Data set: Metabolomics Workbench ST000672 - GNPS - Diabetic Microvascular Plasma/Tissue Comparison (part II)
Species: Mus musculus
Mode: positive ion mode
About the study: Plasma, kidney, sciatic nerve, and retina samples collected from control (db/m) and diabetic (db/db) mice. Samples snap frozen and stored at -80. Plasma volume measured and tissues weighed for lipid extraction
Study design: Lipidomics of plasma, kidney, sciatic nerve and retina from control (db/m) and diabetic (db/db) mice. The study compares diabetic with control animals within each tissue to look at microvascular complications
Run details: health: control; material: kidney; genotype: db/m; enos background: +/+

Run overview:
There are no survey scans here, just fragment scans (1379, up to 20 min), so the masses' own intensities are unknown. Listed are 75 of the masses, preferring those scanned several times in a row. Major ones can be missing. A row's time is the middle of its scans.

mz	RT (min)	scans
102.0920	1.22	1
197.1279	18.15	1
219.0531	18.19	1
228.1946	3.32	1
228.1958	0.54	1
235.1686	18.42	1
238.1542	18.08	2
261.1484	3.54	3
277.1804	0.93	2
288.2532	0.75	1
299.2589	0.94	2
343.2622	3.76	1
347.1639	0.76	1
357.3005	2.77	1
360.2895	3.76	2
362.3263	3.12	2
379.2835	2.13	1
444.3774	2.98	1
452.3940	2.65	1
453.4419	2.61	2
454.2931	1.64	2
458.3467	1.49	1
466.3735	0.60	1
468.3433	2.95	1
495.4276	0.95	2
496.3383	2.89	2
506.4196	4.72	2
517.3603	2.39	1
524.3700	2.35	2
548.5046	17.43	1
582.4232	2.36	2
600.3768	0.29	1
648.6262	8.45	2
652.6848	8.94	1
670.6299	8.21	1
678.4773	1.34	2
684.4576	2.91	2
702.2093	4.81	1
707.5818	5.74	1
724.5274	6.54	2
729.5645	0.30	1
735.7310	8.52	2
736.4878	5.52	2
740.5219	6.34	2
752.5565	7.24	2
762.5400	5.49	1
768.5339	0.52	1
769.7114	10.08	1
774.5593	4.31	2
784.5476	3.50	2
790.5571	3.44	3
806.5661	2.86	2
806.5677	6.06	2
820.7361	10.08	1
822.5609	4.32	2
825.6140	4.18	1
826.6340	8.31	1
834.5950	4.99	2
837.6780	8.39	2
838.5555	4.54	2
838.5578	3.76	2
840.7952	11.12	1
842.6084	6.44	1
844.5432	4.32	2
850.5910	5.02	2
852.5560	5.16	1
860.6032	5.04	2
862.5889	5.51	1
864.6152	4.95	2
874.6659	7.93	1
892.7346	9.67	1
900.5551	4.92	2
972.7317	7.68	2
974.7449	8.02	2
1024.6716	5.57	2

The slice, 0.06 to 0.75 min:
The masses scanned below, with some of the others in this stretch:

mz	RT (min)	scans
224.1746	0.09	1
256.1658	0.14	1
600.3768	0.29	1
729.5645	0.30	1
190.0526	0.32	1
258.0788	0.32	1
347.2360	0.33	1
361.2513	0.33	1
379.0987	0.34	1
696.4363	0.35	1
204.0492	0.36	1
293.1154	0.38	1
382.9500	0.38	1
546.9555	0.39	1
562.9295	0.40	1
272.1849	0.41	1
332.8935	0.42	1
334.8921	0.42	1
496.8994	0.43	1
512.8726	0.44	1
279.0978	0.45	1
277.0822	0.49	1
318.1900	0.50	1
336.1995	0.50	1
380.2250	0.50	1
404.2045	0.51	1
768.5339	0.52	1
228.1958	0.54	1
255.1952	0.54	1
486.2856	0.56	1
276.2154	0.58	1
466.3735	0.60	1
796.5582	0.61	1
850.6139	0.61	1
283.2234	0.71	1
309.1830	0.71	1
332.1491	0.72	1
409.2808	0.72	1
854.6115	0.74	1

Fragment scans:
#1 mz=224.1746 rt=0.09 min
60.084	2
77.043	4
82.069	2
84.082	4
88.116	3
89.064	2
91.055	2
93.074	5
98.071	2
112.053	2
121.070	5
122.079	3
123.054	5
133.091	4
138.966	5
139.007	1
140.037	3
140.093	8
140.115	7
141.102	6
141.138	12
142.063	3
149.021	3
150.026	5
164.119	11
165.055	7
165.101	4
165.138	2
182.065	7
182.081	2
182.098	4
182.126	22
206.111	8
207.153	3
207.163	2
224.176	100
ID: Mass differences fit C3H9N to 165.101. By mass alone: 141.138 C8H17N2+, 84.082 C5H10N+. Possible markers: 84.082 (lysine or pipecolate immonium).

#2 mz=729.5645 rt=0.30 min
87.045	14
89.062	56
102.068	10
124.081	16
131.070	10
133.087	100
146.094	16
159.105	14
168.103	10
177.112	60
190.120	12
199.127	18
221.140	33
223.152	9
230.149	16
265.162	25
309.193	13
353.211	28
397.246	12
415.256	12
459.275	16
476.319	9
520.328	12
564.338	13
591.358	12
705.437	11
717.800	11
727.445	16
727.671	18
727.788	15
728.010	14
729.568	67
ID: By mass alone: 133.087 C6H13O3+, 87.045 C4H7O2+. Possible markers: 133.087 (polyethylene glycol unit).

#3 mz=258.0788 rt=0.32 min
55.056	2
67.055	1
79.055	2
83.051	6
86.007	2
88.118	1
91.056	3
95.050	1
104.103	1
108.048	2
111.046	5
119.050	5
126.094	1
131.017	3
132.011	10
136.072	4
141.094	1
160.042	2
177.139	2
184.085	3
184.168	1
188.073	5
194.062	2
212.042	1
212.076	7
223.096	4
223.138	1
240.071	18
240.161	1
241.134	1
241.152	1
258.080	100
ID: By mass alone: 79.055 C6H7+, 67.055 C5H7+.

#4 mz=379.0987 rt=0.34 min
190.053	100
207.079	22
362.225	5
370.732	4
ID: The ion at 190.053 would be the monomer if this is a proton-bound dimer. Formula candidates: C17H20ClN4O2S+ 0.09.

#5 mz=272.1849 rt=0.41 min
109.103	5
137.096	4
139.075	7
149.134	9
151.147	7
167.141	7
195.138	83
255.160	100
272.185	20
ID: The ion is C14H26NO4+. Confidence 1.00.
Fragment ions: 109.103 C8H13+; 137.096 C9H13O+; 139.075 C8H11O2+; 195.138 C12H19O2+; 255.160 C14H23O4+; 272.185 precursor

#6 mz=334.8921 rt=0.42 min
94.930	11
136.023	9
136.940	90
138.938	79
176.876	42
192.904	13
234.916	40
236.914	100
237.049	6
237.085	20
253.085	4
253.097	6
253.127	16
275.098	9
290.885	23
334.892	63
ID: Likely inorganic or metal-containing ion. Confidence 0.80.

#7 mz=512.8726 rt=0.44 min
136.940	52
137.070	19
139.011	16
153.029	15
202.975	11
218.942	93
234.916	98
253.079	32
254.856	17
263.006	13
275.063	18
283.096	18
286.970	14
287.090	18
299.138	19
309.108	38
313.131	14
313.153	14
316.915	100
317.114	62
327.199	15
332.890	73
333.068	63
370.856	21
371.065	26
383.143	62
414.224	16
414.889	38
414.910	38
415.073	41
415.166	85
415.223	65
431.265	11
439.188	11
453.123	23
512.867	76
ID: Likely inorganic or metal-containing ion. This scan alone may not settle the call. Confidence 0.67.

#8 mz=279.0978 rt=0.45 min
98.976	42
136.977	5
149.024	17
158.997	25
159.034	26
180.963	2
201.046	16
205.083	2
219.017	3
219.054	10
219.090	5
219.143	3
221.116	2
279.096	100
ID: Probably not a sample metabolite as such: calcium adduct ion, CaC10H20N2O3Na+. Confidence 0.55.

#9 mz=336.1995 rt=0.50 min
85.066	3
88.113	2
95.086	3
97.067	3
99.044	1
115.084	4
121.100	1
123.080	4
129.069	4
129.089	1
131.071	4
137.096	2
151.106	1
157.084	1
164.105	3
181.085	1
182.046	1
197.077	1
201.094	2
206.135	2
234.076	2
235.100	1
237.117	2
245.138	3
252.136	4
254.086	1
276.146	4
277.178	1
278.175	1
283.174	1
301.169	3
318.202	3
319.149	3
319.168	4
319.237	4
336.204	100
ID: Mass differences fit C3H9NO2 to 245.138. By mass alone: 95.086 C7H11+, 88.113 C5H14N+. Formula candidates: C15H30NO7+ 0.17.

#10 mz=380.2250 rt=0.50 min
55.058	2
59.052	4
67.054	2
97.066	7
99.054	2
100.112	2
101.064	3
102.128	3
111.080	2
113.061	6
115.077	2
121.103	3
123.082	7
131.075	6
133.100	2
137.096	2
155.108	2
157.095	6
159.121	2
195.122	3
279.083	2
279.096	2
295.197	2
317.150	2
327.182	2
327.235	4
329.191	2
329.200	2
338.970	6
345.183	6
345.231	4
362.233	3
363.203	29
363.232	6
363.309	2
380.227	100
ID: By mass alone: 155.108 C9H15O2+, 115.077 C6H11O2+, 113.061 C6H9O2+, 102.128 C6H16N+, 100.112 C6H14N+, 97.066 C6H9O+, 67.054 C5H7+.

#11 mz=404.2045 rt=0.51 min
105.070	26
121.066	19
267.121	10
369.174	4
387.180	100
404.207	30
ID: C22H30NO6+; most likely C22H26O6 as [M+NH4]+. No structure assigned. Confidence 0.98.
Structure candidates for C22H26O6 [M+NH4]+, most likely first: Cc1ccc(C2OC3COC(c4ccc(C)cc4)OC3C(C(O)CO)O2)cc1 (0.47); Cc1cccc(C2OC3COC(c4cccc(C)c4)OC3C(C(O)CO)O2)c1 (0.06); Cc1ccccc1C1OC2COC(c3ccccc3C)OC2C(C(O)CO)O1 (0.05); Cc1ccc(C2OCC(C3OC(c4ccc(C)cc4)OC3C(O)CO)O2)cc1 (0.04); other (0.38)
Fragment ions: 105.070 C8H9+; 121.066 C8H9O+; 267.121 C14H19O5+; 387.180 C22H27O6+; 404.207 precursor

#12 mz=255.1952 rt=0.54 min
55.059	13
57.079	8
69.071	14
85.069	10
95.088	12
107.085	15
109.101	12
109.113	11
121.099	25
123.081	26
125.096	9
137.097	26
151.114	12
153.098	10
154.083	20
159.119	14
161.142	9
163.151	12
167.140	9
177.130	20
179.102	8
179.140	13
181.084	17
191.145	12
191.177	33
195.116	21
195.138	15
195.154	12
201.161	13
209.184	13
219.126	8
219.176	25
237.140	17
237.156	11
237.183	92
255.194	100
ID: The ion is C15H27O3+.

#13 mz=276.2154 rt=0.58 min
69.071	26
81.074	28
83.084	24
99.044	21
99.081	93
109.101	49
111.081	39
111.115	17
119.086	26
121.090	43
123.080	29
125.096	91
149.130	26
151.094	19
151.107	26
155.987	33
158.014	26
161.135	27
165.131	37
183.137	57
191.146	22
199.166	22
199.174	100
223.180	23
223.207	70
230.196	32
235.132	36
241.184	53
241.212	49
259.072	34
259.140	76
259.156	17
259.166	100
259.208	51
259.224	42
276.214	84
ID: By mass alone: 69.071 C5H9+.

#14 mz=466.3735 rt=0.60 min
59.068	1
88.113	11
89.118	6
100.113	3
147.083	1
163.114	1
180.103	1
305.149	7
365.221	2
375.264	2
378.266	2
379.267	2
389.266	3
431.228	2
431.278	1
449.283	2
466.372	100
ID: By mass alone: 100.113 C6H14N+, 88.113 C5H14N+.

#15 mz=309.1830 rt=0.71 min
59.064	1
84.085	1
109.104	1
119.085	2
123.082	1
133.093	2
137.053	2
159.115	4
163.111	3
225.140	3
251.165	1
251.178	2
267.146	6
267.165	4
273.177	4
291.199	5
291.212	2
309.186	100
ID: By mass alone: 123.082 C8H11O+, 119.085 C9H11+.

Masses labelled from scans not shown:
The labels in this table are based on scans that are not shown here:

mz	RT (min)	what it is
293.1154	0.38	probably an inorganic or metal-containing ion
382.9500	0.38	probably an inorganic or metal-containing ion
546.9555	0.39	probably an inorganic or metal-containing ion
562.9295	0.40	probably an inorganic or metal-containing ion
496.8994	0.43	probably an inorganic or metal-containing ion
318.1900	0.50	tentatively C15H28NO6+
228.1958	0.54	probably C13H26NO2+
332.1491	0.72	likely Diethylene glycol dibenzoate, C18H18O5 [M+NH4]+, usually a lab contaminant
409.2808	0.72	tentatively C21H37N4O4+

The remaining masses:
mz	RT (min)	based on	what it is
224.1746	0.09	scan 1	no label
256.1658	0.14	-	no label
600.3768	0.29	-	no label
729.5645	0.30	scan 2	no label
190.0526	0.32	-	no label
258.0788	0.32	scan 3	no label
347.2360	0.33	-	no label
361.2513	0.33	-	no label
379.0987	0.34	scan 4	no label
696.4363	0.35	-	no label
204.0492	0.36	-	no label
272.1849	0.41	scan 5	C14H26NO4+
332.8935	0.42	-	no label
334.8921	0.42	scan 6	probably an inorganic or metal-containing ion
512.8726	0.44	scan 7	probably an inorganic or metal-containing ion
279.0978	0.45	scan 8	probably a calcium adduct ion
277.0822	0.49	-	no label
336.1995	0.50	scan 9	no label
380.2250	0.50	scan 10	no label
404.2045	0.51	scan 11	probably C22H26O6 [M+NH4]+
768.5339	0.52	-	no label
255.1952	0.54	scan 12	probably C15H27O3+
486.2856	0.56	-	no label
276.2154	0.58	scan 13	no label
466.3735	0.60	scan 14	no label
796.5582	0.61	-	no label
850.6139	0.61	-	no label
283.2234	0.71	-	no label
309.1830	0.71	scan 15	no label
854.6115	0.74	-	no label